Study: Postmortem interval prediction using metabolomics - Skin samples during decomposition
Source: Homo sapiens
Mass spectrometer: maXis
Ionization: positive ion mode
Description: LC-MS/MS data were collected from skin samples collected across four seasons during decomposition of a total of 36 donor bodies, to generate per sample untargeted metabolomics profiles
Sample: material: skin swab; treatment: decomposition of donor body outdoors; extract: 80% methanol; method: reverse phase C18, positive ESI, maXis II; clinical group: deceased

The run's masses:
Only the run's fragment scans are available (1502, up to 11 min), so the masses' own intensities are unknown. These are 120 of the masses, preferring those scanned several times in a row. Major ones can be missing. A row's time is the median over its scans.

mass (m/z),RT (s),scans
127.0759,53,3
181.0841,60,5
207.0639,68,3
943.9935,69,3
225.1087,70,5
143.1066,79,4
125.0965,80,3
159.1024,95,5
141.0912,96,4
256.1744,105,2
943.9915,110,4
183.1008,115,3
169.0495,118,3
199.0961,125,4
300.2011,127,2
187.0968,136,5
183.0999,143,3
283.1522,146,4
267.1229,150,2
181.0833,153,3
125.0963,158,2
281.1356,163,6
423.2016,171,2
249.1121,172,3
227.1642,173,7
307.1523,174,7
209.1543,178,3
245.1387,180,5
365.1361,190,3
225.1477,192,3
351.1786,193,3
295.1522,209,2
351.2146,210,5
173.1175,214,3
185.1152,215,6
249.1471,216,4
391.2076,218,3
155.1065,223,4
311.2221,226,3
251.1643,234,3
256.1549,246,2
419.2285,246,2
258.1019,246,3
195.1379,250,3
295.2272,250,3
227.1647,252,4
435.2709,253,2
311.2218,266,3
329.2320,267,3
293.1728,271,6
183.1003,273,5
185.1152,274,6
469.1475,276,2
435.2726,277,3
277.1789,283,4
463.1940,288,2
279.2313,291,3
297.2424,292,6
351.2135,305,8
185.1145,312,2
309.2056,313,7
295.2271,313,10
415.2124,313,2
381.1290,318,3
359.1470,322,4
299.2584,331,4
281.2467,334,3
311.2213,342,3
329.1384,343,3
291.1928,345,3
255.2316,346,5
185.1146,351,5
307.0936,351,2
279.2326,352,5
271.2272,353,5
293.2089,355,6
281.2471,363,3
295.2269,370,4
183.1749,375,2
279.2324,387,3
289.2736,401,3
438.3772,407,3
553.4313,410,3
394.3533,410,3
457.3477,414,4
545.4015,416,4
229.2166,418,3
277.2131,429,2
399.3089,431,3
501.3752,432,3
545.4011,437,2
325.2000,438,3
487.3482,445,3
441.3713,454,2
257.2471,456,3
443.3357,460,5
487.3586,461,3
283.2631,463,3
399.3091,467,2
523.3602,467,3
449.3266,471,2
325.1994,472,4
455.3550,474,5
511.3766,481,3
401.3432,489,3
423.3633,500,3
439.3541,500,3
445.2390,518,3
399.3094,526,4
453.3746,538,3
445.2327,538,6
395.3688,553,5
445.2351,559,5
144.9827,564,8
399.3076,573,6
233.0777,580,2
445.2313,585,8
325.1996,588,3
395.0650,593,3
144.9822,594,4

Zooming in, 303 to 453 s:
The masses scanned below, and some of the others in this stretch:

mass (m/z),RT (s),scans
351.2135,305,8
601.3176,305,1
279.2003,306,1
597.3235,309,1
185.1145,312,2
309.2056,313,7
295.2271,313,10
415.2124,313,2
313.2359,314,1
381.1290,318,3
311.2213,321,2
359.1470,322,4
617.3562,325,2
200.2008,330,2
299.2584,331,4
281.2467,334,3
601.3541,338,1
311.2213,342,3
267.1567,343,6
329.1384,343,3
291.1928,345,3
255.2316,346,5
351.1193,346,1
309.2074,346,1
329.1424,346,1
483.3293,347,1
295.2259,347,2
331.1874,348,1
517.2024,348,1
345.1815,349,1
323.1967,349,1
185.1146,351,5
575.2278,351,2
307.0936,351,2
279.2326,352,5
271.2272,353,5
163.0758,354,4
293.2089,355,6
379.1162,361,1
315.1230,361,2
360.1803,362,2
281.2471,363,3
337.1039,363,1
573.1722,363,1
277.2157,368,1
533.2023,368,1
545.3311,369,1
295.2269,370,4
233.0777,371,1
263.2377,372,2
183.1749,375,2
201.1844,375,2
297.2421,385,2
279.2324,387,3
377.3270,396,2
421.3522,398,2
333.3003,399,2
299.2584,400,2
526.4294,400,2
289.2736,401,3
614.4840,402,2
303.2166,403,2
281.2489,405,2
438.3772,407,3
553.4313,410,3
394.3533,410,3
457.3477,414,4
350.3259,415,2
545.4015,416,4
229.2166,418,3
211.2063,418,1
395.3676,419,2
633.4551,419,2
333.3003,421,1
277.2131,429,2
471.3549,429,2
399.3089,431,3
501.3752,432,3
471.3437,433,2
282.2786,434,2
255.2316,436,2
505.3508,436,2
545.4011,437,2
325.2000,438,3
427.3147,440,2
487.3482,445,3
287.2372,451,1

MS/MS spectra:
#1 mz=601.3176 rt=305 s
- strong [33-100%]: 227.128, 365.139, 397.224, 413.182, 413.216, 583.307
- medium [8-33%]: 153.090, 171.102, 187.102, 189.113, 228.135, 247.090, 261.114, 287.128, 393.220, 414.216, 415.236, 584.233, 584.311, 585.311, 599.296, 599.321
Best ion formula, uncertain: C30H49O12+. (p = 0.53).
Peaks: 153.090 C9H13O2+ | 171.102 C9H15O3+ | 189.113 C9H17O4+ | 227.128 C12H19O4+ | 261.114 C15H17O4+ | 287.128 C17H19O4+ | 397.224 C21H33O7+ | 413.182 C20H29O9+ | 413.216 C21H33O8+ | 415.236 C21H35O8+ | 583.307 C30H47O11+

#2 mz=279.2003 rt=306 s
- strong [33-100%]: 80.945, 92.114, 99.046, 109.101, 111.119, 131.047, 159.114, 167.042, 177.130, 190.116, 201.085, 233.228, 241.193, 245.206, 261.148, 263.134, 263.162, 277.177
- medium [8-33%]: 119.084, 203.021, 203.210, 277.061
Fragments with one fitting formula: 111.119 C8H15+. No confident formula. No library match.

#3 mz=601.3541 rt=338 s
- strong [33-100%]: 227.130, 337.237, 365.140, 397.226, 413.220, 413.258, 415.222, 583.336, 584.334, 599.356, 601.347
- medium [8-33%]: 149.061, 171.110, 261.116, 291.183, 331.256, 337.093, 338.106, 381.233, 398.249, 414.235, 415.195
Mass differences fit NH3 to 584.334. No confident formula. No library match.

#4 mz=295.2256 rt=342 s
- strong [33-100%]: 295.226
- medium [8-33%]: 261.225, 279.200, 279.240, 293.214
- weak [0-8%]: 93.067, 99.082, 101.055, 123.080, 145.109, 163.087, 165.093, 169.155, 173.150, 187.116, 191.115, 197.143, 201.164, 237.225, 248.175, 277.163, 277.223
Best ion formula, uncertain: C18H31O3+.

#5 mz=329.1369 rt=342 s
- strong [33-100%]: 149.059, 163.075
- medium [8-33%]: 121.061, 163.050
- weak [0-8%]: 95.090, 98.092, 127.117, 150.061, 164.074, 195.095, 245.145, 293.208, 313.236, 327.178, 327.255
Best ion formula, uncertain: C19H21O5+. (p = 0.59).
Peaks: 149.059 C9H9O2+ | 163.075 C10H11O2+

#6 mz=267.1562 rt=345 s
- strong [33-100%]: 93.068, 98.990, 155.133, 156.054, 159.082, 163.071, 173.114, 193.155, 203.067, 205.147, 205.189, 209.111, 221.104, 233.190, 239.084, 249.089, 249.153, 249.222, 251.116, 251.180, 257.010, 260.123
Best ion formula, uncertain: C15H23O4+. This scan alone may not settle the call.

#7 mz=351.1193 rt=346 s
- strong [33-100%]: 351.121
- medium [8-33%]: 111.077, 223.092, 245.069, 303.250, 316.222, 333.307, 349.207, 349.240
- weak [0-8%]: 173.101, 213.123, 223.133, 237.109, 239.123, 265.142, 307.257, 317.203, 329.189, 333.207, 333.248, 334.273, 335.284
Best ion formula, uncertain: C19H20NaO5+. This ion alone may not settle the call.

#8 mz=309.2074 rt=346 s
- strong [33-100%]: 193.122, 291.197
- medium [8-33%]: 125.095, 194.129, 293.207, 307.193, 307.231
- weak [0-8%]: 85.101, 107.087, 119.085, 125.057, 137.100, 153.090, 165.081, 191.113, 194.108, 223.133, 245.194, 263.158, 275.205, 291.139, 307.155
Best ion formula, uncertain: C18H29O4+. (p = 0.59).
Peaks: 85.101 C6H13+ | 107.087 C8H11+ | 119.085 C9H11+ | 125.095 C8H13O+ | 153.090 C9H13O2+ | 193.122 C12H17O2+ | 223.133 C13H19O3+ | 291.197 C18H27O3+

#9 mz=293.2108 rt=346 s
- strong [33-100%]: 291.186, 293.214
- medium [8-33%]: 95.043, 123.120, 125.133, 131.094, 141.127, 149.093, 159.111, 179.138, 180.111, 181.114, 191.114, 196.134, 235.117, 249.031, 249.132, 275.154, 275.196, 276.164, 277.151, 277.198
Best ion formula, uncertain: C18H29O3+. This scan alone may not settle the call. Some main peaks are unassigned, so the spectrum may be mixed.

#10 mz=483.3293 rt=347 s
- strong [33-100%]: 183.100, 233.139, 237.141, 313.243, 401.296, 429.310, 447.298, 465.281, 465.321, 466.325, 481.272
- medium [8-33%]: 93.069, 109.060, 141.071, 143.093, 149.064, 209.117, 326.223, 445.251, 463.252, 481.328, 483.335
Mass differences fit H2O to 465.321. No confident formula. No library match.

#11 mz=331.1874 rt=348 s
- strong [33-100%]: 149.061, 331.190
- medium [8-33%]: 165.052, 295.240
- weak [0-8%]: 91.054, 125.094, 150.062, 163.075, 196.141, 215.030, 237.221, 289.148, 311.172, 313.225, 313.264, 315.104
Tentatively 2-(2-heptoxyethoxy)ethyl benzoate, CCCCCCCOCCOCCOC(=O)c1ccccc1 (C18H28O4, [M+Na]+). This scan alone may not settle the call. (p = 0.53).
Peaks: 91.054 C7H7+ | 125.094 C6H14NaO+ | 149.061 C9H9O2+ | 163.075 C10H11O2+ | 165.052 C7H10NaO3+ | 331.190 C18H28NaO4+ precursor
Chance of each structure for C18H28O4 [M+Na]+: 0.53 2-(2-heptoxyethoxy)ethyl benzoate, CCCCCCCOCCOCCOC(=O)c1ccccc1 | 0.47 something else

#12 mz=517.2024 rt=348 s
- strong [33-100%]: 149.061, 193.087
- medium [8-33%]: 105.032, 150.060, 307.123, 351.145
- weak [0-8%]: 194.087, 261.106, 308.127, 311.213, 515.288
Best ion formula, uncertain: C27H33O10+. (p = 0.84). Likely class: Benzene and substituted derivatives. This scan alone may not settle the call.
Peaks: 105.032 C7H5O+ | 149.061 C9H9O2+ | 193.087 C11H13O3+ | 351.145 C18H23O7+
Chance of each structure for C27H32O10 [M+H]+: 0.11 O=C(CCCC(=O)OCCOCCOC(=O)c1ccccc1)OCCOCCOC(=O)c1ccccc1 (in silico) | 0.89 something else

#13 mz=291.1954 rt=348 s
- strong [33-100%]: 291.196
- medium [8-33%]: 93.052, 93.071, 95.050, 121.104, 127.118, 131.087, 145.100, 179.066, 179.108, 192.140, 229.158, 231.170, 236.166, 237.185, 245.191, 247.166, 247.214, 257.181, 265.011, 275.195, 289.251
Best ion formula, uncertain: C18H27O3+. This scan alone may not settle the call.

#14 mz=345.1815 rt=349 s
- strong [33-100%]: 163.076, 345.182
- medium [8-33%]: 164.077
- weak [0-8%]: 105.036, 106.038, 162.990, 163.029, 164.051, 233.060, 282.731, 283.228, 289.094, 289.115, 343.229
Best ion formula, uncertain: C19H25N2O4+. This scan alone may not settle the call. (p = 0.80).
Peaks: 163.076 C10H11O2+ | 345.182 C19H25N2O4+ precursor

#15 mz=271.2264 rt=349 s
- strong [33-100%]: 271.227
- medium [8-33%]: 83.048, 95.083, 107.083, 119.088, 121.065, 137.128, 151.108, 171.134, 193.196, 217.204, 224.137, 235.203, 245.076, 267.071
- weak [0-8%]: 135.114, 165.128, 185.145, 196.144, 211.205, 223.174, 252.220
Best ion formula, uncertain: C16H31O3+. This scan alone may not settle the call.

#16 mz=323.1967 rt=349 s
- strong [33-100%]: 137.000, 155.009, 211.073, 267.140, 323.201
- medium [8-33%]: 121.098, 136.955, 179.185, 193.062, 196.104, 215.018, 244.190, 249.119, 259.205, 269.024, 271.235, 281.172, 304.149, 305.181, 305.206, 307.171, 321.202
Best ion formula, uncertain: C15H32O5P+. This scan alone may not settle the call.

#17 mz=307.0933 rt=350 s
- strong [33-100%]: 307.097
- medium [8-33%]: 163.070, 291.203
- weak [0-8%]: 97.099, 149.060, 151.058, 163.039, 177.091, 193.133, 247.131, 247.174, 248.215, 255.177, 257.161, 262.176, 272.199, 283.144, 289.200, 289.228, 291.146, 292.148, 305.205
Best ion formula, uncertain: C17H16NaO4+. This scan alone may not settle the call.

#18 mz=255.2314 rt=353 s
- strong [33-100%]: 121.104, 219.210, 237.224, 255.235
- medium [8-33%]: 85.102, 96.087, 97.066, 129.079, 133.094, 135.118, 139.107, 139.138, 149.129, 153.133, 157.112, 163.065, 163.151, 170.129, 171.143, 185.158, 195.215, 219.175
Composition C16H31O2+; not identified further. Some main peaks are unassigned, so the spectrum may be mixed.

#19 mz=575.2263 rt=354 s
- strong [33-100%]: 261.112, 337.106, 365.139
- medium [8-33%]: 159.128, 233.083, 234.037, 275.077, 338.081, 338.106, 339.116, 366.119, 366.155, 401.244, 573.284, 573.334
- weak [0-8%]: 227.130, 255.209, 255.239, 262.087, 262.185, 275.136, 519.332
C31H36NaO9+; most likely C31H36O9 as [M+Na]+. No structure assigned. This scan alone may not settle the call. (p = 0.71).
Peaks: 227.130 C12H19O4+ | 233.083 C13H13O4+

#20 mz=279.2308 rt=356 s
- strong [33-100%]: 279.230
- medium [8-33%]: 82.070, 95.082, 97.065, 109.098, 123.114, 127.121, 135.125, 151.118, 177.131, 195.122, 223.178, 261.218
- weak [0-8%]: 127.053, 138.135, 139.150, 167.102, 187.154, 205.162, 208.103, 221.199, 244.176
Best ion formula, uncertain: C18H31O2+.

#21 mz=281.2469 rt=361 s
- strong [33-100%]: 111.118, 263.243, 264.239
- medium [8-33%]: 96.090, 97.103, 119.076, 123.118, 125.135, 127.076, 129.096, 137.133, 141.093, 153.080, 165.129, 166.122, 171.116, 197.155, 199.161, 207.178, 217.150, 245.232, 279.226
Composition C18H33O2+; not identified further. Some main peaks are unassigned, so the spectrum may be mixed.

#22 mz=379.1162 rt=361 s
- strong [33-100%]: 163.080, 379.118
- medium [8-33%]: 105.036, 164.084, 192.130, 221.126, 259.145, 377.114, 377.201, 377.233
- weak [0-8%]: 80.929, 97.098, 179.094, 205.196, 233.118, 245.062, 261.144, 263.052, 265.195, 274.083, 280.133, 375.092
Best ion formula, uncertain: C20H20NaO6+. This scan alone may not settle the call.

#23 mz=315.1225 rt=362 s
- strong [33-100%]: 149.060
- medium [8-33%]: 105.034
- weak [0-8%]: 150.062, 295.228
[M+H]+ of C18H18O5, probably Diethylene glycol dibenzoate, O=C(OCCOCCOC(=O)c1ccccc1)c1ccccc1. This scan alone may not settle the call. (p = 0.87).
Peaks: 105.034 C7H5O+ benzoyl | 149.060 C9H9O2+ (*CCOC(=O)c1ccccc1)
Chance of each structure for C18H18O5 [M+H]+: 0.87 Diethylene glycol dibenzoate, O=C(OCCOCCOC(=O)c1ccccc1)c1ccccc1 | 0.13 something else

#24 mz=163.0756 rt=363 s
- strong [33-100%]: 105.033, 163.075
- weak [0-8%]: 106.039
Best ion formula, uncertain: C10H11O2+. (p = 0.67).
Peaks: 105.033 C7H5O+ | 163.075 C10H11O2+ precursor
Chance of each structure for C10H10O2 [M+H]+: 0.30 Benzoylacetone, CC(=O)CC(=O)c1ccccc1 | 0.10 Allyl benzoate, C=CCOC(=O)c1ccccc1 | 0.10 1-(7-methoxycyclohepta-1,3,4,6-tetraen-1-yl)ethanone, COC1=CC=C=CC=C1C(C)=O | 0.50 something else

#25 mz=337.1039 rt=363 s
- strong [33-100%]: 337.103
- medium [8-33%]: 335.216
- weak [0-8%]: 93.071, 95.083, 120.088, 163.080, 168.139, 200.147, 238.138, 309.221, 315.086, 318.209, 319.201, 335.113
Best ion formula, uncertain: C18H18NaO5+. This ion alone may not settle the call.

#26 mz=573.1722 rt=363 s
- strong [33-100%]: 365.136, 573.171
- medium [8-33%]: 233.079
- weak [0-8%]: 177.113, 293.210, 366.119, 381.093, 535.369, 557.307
C30H30NaO10+; most likely C30H30O10 as [M+Na]+. No structure assigned. This scan alone may not settle the call. (p = 0.71).
Peaks: 177.113 C8H17O4+ | 381.093 C19H18NaO7+ | 573.171 C30H30NaO10+ precursor
Chance of each structure for C30H30O10 [M+Na]+: 0.13 O=C(OCCOCCOC(=O)c1ccccc1C(=O)OCCOCCOC(=O)c1ccccc1)c1ccccc1 (in silico) | 0.87 something else

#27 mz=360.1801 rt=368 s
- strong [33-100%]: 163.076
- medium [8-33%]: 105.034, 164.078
Tentatively Di(propylene glycol) dibenzoate, CC(COCC(C)OC(=O)c1ccccc1)OC(=O)c1ccccc1 (C20H22O5, [M+NH4]+). (p = 0.63). Likely class: Benzene and substituted derivatives.
Peaks: 105.034 C7H5O+ | 163.076 C10H11O2+
Chance of each structure for C20H22O5 [M+NH4]+: 0.63 Di(propylene glycol) dibenzoate, CC(COCC(C)OC(=O)c1ccccc1)OC(=O)c1ccccc1 | 0.14 2-(2-benzoyloxypropoxy)propyl benzoate, CC(COC(=O)c1ccccc1)OCC(C)OC(=O)c1ccccc1 | 0.06 2-(1-benzoyloxypropan-2-yloxy)propyl benzoate, CC(COC(=O)c1ccccc1)OC(C)COC(=O)c1ccccc1 | 0.04 3-(3-benzoyloxypropoxy)propyl benzoate, O=C(OCCCOCCCOC(=O)c1ccccc1)c1ccccc1 | 0.13 something else

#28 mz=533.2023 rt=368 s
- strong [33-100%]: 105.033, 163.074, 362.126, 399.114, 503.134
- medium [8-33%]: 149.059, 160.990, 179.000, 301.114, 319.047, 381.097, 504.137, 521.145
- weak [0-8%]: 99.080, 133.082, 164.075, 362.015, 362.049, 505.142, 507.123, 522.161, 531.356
Tentatively C#CCN(Cc1cc2c(=O)[nH]c(C)nc2cc1C)c1ccc(C(=O)NC(CCc2nn[nH]n2)C(=O)O)c(F)c1 (C26H25FN8O4, [M+H]+). This scan alone may not settle the call. (p = 0.69).
Peaks: 99.080 C6H11O+
Chance of each structure for C26H25FN8O4 [M+H]+: 0.69 C#CCN(Cc1cc2c(=O)[nH]c(C)nc2cc1C)c1ccc(C(=O)NC(CCc2nn[nH]n2)C(=O)O)c(F)c1 | 0.31 something else

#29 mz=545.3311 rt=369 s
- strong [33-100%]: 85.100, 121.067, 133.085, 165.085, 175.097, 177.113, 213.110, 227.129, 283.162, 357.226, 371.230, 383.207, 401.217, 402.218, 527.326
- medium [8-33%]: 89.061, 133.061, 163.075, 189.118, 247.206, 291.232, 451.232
Mass differences fit H2O to 527.326. Fragments with one fitting formula: 89.061 C4H9O2+, 85.100 C6H13+. Possible markers: 89.061 (polyethylene glycol unit). No confident formula. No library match.

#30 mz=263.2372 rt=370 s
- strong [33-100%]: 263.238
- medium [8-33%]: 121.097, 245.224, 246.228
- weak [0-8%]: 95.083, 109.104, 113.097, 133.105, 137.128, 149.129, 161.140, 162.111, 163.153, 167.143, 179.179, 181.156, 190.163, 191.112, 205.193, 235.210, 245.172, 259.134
Best ion formula, uncertain: C18H31O+.

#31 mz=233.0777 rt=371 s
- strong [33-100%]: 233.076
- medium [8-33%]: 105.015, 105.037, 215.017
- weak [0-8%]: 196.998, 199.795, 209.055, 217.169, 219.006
Composition C11H14NaO4+; not identified further. This ion alone may not settle the call.

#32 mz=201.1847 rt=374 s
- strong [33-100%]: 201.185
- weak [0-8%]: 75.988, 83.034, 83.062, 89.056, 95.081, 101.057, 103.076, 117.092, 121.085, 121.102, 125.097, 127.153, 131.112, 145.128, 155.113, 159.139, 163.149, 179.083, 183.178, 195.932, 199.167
C12H25O2+; most likely C12H24O2 as [M+H]+. No structure assigned.

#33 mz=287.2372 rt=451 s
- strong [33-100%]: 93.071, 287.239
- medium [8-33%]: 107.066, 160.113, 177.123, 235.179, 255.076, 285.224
Best ion formula, uncertain: C20H31O+.

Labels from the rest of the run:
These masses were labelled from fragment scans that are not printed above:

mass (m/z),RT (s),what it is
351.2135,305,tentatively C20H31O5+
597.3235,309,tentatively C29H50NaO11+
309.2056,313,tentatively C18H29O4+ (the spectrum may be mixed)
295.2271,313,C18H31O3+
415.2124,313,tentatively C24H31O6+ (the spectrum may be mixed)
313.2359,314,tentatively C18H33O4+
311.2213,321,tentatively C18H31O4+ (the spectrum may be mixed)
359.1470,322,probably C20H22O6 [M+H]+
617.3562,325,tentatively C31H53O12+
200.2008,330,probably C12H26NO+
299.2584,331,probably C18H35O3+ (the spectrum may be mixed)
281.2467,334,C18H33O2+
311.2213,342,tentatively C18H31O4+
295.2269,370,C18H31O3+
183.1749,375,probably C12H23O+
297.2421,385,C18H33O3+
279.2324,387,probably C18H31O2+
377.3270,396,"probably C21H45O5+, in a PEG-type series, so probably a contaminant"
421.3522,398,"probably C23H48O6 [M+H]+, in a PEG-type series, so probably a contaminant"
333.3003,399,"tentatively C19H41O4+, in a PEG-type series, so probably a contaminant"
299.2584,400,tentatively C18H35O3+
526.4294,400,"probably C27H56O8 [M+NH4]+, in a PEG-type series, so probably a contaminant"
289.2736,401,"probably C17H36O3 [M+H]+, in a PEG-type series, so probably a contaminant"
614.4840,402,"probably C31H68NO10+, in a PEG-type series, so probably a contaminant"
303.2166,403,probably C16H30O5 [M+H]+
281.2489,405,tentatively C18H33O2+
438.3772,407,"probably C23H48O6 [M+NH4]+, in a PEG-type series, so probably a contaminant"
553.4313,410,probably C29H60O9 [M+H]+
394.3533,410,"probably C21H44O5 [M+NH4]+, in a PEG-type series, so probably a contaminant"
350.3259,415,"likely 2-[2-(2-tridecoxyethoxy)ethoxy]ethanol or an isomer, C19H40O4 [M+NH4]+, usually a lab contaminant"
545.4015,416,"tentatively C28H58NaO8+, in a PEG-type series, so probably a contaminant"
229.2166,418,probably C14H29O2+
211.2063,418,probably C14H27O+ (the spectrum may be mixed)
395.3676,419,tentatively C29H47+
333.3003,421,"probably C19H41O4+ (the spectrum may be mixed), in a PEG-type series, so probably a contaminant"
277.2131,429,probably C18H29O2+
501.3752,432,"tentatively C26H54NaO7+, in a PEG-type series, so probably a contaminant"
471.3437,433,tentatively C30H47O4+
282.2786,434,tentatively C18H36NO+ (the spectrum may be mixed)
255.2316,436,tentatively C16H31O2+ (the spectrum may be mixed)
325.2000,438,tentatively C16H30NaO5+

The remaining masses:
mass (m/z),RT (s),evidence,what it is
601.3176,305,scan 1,tentatively C30H49O12+
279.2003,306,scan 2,unknown
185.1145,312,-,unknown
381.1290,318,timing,probably [M+Na]+ of the molecule that gives 359.1470 (C20H22O6)
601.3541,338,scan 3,unknown
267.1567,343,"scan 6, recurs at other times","tentatively C15H23O4+ (perhaps background, or a peak's tail)"
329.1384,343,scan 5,tentatively C19H21O5+
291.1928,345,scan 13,tentatively C18H27O3+
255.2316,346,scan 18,probably C16H31O2+ (the spectrum may be mixed)
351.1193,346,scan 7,tentatively C19H20NaO5+
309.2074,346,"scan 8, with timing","probably [M+H]+ of the molecule that gives 331.1874 (tentatively 2-(2-heptoxyethoxy)ethyl benzoate), usually a lab contaminant"
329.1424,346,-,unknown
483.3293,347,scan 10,unknown
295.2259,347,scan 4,tentatively C18H31O3+
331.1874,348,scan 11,"tentatively 2-(2-heptoxyethoxy)ethyl benzoate, C18H28O4 [M+Na]+, usually a lab contaminant"
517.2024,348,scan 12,tentatively C27H33O10+
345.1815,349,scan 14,tentatively C19H25N2O4+
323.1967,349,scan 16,tentatively C15H32O5P+
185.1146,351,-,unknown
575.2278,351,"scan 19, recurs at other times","probably C31H36O9 [M+Na]+ (perhaps background, or a peak's tail)"
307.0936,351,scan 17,tentatively C17H16NaO4+
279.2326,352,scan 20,tentatively C18H31O2+
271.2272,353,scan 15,tentatively C16H31O3+
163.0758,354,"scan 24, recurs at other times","tentatively C10H11O2+ (perhaps background, or a peak's tail)"
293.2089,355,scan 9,tentatively C18H29O3+ (the spectrum may be mixed)
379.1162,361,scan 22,tentatively C20H20NaO6+
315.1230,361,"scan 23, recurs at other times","likely Diethylene glycol dibenzoate, C18H18O5 [M+H]+, usually a lab contaminant (perhaps background, or a peak's tail)"
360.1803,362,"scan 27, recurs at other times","tentatively Di(propylene glycol) dibenzoate, C20H22O5 [M+NH4]+, usually a lab contaminant (perhaps background, or a peak's tail)"
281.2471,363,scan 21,probably C18H33O2+ (the spectrum may be mixed)
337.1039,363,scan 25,tentatively C18H18NaO5+
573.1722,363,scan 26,probably C30H30O10 [M+Na]+
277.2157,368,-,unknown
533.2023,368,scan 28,"tentatively C#CCN(Cc1cc2c(=O)[nH]c(C)nc2cc1C)c1ccc(C(=O)NC(CCc2nn[nH]n2)C(=O)O)c(F)c1, C26H25FN8O4 [M+H]+"
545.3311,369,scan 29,unknown
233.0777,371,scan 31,probably C11H14NaO4+
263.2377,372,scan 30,tentatively C18H31O+
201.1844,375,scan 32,probably C12H24O2 [M+H]+
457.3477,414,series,"likely a PEG-type polymer or detergent, one of a series with steps of C2H4O"
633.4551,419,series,"likely a PEG-type polymer or detergent, one of a series with steps of C2H4O"
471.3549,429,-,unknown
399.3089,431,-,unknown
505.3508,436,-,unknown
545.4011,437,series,"likely a PEG-type polymer or detergent, one of a series with steps of C2H4O"
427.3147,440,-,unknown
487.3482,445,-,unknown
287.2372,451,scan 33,tentatively C20H31O+

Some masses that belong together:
- At 322 s, 2 masses probably come from one molecule, C20H22O6: 359.1470 [M+H]+ and 381.1290 [M+Na]+.
- At 348 s, 2 masses probably come from one molecule, tentatively 2-(2-heptoxyethoxy)ethyl benzoate (C18H28O4), usually a lab contaminant: 331.1874 [M+Na]+ and 309.2074 [M+H]+.